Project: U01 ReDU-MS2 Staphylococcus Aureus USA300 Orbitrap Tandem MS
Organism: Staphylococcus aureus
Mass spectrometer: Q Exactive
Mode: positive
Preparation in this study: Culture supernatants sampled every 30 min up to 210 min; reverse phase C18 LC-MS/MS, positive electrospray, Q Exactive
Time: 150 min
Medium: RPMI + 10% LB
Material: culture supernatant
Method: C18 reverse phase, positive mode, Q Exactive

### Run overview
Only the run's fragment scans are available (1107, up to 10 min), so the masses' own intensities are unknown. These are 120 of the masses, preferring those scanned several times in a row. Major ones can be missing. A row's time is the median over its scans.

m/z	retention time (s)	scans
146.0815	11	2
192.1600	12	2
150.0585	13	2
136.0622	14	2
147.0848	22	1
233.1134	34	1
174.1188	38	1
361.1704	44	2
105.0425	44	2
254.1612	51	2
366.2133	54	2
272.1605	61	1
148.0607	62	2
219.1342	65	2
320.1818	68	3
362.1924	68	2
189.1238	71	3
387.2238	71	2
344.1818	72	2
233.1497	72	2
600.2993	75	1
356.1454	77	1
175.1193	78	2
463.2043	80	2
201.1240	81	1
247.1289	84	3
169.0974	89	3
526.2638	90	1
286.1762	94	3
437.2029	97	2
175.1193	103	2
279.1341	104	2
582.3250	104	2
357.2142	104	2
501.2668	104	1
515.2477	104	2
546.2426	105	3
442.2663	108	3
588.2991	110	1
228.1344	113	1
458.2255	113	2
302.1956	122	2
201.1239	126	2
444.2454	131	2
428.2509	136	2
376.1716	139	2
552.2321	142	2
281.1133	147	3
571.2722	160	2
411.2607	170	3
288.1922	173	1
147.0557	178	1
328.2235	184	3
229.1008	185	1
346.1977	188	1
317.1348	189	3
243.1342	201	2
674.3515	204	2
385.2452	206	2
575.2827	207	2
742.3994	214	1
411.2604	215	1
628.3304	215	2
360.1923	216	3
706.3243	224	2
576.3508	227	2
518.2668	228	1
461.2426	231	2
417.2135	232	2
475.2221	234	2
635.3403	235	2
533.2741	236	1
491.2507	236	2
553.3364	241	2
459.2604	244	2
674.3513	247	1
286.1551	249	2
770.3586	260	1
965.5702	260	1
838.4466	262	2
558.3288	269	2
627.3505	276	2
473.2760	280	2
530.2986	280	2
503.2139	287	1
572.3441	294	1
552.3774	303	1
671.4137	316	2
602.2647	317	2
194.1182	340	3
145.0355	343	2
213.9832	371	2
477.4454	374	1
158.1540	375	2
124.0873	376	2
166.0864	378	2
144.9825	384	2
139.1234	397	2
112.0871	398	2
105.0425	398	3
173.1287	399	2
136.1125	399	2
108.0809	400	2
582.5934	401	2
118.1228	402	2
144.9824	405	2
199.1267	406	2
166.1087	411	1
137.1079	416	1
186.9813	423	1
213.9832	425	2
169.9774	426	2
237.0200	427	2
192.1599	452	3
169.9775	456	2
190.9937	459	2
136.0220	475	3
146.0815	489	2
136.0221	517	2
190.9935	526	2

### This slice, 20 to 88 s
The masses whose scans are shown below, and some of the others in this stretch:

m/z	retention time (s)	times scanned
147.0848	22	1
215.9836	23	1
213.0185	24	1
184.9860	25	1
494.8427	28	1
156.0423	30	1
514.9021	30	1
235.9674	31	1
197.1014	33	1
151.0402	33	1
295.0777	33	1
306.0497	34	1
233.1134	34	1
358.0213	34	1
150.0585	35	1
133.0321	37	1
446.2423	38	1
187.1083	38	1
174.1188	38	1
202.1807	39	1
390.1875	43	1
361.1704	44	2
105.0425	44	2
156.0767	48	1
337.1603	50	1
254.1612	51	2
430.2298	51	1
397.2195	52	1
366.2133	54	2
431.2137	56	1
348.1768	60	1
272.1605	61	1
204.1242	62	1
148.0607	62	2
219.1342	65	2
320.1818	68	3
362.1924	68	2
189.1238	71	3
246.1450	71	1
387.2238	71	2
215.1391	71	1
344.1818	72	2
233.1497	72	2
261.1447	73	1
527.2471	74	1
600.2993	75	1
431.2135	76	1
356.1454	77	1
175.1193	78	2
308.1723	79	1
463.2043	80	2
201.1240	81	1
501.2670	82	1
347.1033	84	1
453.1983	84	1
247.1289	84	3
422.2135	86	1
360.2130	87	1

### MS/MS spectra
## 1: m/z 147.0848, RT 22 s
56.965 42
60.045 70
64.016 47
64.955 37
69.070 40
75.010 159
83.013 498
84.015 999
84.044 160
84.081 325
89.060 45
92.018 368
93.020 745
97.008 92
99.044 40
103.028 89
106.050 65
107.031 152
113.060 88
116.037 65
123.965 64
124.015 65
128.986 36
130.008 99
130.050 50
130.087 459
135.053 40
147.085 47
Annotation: Unknown.

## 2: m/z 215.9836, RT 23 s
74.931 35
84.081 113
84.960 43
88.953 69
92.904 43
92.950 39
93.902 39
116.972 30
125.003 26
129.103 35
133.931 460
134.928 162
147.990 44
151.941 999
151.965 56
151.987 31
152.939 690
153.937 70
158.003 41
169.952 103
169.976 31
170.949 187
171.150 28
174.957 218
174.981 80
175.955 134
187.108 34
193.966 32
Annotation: Likely inorganic or metal-containing ion. This scan alone may not settle the call. Confidence 0.77.

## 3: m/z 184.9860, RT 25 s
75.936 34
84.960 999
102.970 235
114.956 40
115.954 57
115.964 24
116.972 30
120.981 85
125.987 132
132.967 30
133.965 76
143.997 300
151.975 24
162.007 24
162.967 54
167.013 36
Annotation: Likely inorganic or metal-containing ion. Confidence 0.80.

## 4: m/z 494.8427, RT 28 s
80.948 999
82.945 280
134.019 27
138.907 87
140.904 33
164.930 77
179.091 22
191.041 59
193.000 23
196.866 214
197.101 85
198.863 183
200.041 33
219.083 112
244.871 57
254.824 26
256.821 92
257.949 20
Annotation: Likely inorganic or metal-containing ion. Confidence 0.80.

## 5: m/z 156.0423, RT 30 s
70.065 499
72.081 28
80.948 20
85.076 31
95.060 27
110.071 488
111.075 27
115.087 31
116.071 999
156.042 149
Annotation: Best ion formula, uncertain: C5H11KNO2+. Confidence 0.53.
Assigned peaks:
  70.065 C4H8N+ (loss of CH3KO2)
  116.071 C5H10NO2+ (loss of HK)
  156.042 precursor
Structure candidates for C5H11NO2 [M+K]+, most likely first:
  VALINE, CC(C)C(N)C(=O)O: 44%
  other: 56%

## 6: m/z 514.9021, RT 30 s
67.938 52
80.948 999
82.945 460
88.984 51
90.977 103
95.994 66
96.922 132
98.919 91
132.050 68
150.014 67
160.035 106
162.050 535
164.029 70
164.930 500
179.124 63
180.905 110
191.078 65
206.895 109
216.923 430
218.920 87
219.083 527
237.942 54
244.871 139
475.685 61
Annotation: Likely inorganic or metal-containing ion. Confidence 0.65.

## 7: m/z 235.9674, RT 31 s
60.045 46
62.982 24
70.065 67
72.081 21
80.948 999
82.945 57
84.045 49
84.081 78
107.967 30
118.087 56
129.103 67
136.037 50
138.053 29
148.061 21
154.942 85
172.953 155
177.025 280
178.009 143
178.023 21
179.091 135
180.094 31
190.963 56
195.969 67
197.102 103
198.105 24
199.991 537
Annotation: Neutral losses: HCl to 199.991.

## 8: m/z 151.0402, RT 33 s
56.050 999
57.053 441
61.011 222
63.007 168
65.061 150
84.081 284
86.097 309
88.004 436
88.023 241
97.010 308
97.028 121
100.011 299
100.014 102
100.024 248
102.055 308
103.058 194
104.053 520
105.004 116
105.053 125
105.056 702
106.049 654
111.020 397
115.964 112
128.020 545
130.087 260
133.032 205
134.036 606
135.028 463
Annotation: Neutral losses: 3 H2O to 97.010. Small ions: 102.055 C4H8NO2+, 97.028 C5H5O2+, 84.081 C5H10N+. Possible markers: 84.081 (lysine or pipecolate immonium).

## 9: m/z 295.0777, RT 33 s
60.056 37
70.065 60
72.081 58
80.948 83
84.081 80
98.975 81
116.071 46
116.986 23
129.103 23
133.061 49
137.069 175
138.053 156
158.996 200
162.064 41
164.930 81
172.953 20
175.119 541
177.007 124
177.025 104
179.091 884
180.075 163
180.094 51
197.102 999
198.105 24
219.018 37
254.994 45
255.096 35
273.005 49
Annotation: Neutral losses: H3PO4 to 197.102. Small ions: 84.081 C5H10N+, 72.081 C4H10N+, 70.065 C4H8N+.

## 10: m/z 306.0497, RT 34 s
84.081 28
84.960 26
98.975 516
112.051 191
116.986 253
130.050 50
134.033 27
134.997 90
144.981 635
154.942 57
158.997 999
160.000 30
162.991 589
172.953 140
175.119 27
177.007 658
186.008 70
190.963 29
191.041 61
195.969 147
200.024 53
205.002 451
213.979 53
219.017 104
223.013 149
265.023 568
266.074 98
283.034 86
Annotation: Neutral losses: C5H7NO3 to 177.007. Small ions: 112.051 C4H6N3O+.

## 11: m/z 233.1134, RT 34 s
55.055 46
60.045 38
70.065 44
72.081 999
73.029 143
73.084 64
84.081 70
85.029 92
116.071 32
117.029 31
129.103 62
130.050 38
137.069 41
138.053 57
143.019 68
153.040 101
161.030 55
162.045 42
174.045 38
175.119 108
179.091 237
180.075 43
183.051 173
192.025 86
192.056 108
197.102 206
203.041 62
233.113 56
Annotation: Best ion formula, uncertain: C9H17N2O5+. This spectrum alone may not be enough to confirm it. Confidence 0.78.
Assigned peaks:
  55.055 C4H7+
  70.065 C4H8N+
  72.081 C4H10N+
  73.029 C3H5O2+
  84.081 C5H10N+
  85.029 C4H5O2+
  129.103 C6H13N2O+
  233.113 precursor
Structure candidates for C9H16N2O5 [M+H]+, most likely first:
  H-val-asp-oh, CC(C)C(N)C(=O)NC(CC(=O)O)C(=O)O: 51%
  other: 49%

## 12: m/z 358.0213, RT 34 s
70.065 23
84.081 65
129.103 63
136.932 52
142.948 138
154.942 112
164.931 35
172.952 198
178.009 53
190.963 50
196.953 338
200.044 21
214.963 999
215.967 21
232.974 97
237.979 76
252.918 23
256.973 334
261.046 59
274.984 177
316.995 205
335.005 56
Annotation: Likely inorganic or metal-containing ion. Confidence 0.80.

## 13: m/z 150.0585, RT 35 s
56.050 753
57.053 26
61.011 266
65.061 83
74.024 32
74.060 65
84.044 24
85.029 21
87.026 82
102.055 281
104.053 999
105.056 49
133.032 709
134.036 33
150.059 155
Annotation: Neutral formula C5H11NO2S ([M+H]+); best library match Methionine, SMILES CSCCC(N)C(=O)O. Belongs to Carboxylic acids and derivatives.
Assigned peaks:
  56.050 C3H6N+ (loss of C2H6O2S)
  61.011 C2H5S+ (loss of C3H7NO2)
  74.024 C2H4NO2+ (loss of C3H8S)
  74.060 C3H8NO+ (loss of C2H4OS)
  84.044 C4H6NO+
  85.029 C4H5O2+
  87.026 C4H7S+ (loss of CH5NO2)
  102.055 C4H8NO2+ (loss of CH4S)
  104.053 C4H10NS+ (loss of CH2O2)
  133.032 C5H9O2S+ (loss of NH3)
  150.059 precursor

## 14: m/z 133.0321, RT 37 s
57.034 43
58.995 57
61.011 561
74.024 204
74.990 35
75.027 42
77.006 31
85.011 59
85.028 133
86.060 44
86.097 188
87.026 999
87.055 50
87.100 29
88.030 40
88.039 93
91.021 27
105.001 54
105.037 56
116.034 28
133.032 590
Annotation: Appears at about the same time as scan 13, and the two masses fit one molecule, C5H11NO2S, as [M+H]+ there and [M+H-NH3]+ here. Going by this scan only: Neutral losses: CH2O2 to 87.026, CH4S to 85.028. Small ions: 85.028 C4H5O2+.

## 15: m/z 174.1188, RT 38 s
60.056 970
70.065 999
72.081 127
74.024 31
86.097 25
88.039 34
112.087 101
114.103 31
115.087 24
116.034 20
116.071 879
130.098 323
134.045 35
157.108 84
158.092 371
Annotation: Unknown.

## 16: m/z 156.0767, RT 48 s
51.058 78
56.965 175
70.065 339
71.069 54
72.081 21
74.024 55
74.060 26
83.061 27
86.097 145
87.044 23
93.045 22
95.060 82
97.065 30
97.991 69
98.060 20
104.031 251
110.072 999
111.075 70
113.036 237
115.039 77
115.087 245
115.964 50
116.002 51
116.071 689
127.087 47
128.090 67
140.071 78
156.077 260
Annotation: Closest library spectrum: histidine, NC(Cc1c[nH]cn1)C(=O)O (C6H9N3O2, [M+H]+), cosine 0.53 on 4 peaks; too weak to name it. Tentative formulas, best first: C6H10N3O2+ 0.28. Neutral losses: CH2O2 to 110.072. Small ions: 115.039 C5H7O3+, 110.072 C5H8N3+, 95.060 C5H7N2+, 74.024 C2H4NO2+, 70.065 C4H8N+. Possible markers: 110.072 (histidine immonium), 70.065 (proline immonium).

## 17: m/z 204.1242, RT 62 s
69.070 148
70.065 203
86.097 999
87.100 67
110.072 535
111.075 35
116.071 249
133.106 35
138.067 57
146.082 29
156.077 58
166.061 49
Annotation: Best ion formula, uncertain: C10H14N5+.

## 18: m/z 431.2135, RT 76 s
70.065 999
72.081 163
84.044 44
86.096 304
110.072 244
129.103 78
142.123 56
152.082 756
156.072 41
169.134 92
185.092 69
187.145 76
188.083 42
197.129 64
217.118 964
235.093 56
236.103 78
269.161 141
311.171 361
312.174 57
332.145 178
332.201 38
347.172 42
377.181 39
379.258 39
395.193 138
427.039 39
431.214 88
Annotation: Best ion formula, uncertain: C18H31N4O8+. Confidence 0.69.
Assigned peaks:
  70.065 C4H8N+
  72.081 C4H10N+
  84.044 C4H6NO+
  86.096 C5H12N+
  110.072 C5H8N3+
  129.103 C6H13N2O+
  142.123 C8H16NO+
  152.082 C7H10N3O+
  169.134 C9H17N2O+
  185.092 C8H13N2O3+
  187.145 C9H19N2O2+
  188.083 C10H10N3O+
  197.129 C10H17N2O2+
  217.118 C9H17N2O4+
  235.093 C8H15N2O6+
  236.103 C11H14N3O3+
  269.161 C12H21N4O3+
  332.145 C13H22N3O7+ (loss of C5H9NO)
  347.172 C17H23N4O4+
  395.193 C18H27N4O6+ (loss of 2 H2O)
  431.214 precursor

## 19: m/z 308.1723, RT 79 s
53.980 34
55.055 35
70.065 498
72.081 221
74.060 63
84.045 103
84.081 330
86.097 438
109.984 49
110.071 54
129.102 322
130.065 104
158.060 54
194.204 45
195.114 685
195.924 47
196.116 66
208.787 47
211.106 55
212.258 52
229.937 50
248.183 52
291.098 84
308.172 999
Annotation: Tentative formulas, best first: C14H22N5O3+ 0.34. Small ions: 130.065 C9H8N+, 129.102 C6H13N2O+, 110.071 C5H8N3+, 86.097 C5H12N+, 84.081 C5H10N+, 84.045 C4H6NO+, 74.060 C3H8NO+, 72.081 C4H10N+, 70.065 C4H8N+, 55.055 C4H7+. Possible markers: 130.065 (indole methylene), 86.097 (leucine or isoleucine immonium), 84.081 (lysine or pipecolate immonium).

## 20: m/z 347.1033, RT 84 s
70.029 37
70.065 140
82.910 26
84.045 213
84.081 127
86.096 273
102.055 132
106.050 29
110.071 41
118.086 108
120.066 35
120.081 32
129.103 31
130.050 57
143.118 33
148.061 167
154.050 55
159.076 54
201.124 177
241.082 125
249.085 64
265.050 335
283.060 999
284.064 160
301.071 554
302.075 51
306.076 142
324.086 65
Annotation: Small ions: 159.076 C6H11N2O3+, 154.050 C7H8NO3+, 130.050 C5H8NO3+, 118.086 C5H12NO2+, 102.055 C4H8NO2+, 86.096 C5H12N+, 84.081 C5H10N+, 84.045 C4H6NO+, 70.065 C4H8N+. Possible markers: 86.096 (leucine or isoleucine immonium), 84.045 (glutamate or glutamine fragment).

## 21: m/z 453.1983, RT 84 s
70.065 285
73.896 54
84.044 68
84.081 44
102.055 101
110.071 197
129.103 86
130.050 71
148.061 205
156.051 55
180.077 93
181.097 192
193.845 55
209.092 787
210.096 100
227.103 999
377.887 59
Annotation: Best ion formula, uncertain: C20H29N4O8+. Confidence 0.77.
Assigned peaks:
  70.065 C4H8N+
  84.044 C4H6NO+
  84.081 C5H10N+
  102.055 C4H8NO2+
  110.071 C5H8N3+
  129.103 C6H13N2O+
  130.050 C5H8NO3+
  148.061 C5H10NO4+
  156.051 C3H10NO6+
  180.077 C8H10N3O2+
  181.097 C9H13N2O2+
  209.092 C10H13N2O3+
  227.103 C10H15N2O4+

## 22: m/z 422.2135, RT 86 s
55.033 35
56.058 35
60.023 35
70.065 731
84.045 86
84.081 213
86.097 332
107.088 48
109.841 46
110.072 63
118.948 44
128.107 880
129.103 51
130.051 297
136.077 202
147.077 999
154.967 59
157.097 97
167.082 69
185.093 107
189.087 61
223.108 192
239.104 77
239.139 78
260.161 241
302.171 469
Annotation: Likely formula C17H31N3O9 ([M+H]+, ion C17H32N3O9+). Confidence 0.84. Likely class: Carboxylic acids and derivatives.
Assigned peaks:
  70.065 C4H8N+
  84.045 C4H6NO+
  84.081 C5H10N+
  86.097 C5H12N+
  110.072 C5H8N3+
  128.107 C7H14NO+
  129.103 C6H13N2O+
  130.051 C5H8NO3+
  136.077 C8H10NO+
  147.077 C5H11N2O3+
  157.097 C7H13N2O2+
  167.082 C8H11N2O2+
  185.093 C8H13N2O3+
  189.087 C7H13N2O4+
  223.108 C11H15N2O3+
  239.139 C12H19N2O3+
  260.161 C11H22N3O4+
  302.171 C13H24N3O5+
Structure candidates for C17H31N3O9 [M+H]+, most likely first:
  CC(C)CC(NC1OC(CO)C(O)C(O)C1O)C(=O)NC(CCC(N)=O)C(=O)O (in silico): 12%
  other: 88%

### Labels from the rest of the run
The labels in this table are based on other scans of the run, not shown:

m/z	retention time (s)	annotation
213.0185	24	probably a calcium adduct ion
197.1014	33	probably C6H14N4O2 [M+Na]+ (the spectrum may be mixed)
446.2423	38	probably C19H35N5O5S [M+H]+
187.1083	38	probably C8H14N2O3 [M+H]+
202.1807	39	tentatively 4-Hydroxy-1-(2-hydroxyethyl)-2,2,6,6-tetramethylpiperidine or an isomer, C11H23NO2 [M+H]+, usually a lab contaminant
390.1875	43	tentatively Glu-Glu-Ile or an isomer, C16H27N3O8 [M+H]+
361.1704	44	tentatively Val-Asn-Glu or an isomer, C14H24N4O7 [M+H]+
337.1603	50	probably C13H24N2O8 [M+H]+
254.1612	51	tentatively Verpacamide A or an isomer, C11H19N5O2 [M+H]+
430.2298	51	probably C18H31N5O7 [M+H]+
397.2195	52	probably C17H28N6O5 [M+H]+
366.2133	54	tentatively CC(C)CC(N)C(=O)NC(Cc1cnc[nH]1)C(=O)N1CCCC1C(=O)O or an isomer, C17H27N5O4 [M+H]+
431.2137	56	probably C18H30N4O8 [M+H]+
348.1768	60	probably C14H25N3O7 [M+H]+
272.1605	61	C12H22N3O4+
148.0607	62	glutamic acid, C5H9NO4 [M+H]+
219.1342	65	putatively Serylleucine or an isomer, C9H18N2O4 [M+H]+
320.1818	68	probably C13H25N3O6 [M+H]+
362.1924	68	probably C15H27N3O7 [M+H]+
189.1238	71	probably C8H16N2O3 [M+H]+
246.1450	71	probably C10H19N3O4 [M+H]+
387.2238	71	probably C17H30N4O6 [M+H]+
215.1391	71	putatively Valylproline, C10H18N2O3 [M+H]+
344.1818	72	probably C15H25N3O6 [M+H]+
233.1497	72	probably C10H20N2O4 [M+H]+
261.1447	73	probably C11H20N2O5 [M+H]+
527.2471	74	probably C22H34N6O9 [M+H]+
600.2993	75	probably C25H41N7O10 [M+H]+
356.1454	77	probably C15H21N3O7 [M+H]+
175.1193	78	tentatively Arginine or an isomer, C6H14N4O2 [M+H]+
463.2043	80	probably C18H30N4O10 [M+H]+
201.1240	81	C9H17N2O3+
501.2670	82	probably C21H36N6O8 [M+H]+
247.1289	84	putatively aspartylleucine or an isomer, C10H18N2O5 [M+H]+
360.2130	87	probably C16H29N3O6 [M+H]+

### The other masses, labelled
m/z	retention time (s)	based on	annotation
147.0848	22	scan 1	unassigned
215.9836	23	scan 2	probably an inorganic or metal-containing ion
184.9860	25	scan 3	probably an inorganic or metal-containing ion
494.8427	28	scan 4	probably an inorganic or metal-containing ion
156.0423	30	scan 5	tentatively C5H11KNO2+
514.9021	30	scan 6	probably an inorganic or metal-containing ion
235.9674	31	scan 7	unassigned
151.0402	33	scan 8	unassigned
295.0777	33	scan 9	unassigned
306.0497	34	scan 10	unassigned
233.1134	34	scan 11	tentatively C9H17N2O5+
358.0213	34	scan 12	probably an inorganic or metal-containing ion
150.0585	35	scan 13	putatively Methionine, C5H11NO2S [M+H]+
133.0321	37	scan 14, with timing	probably [M+H-NH3]+ of the molecule that gives 150.0585 (putatively Methionine)
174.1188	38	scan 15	unassigned
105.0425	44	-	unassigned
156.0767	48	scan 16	unassigned
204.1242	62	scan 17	tentatively C10H14N5+
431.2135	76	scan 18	tentatively C18H31N4O8+
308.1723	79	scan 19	unassigned
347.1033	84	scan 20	unassigned
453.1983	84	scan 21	tentatively C20H29N4O8+
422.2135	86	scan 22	probably C17H31N3O9 [M+H]+

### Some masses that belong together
- At 35 s, 2 masses probably come from one molecule, putatively Methionine (C5H11NO2S): 150.0585 [M+H]+ and 133.0321 [M+H-NH3]+.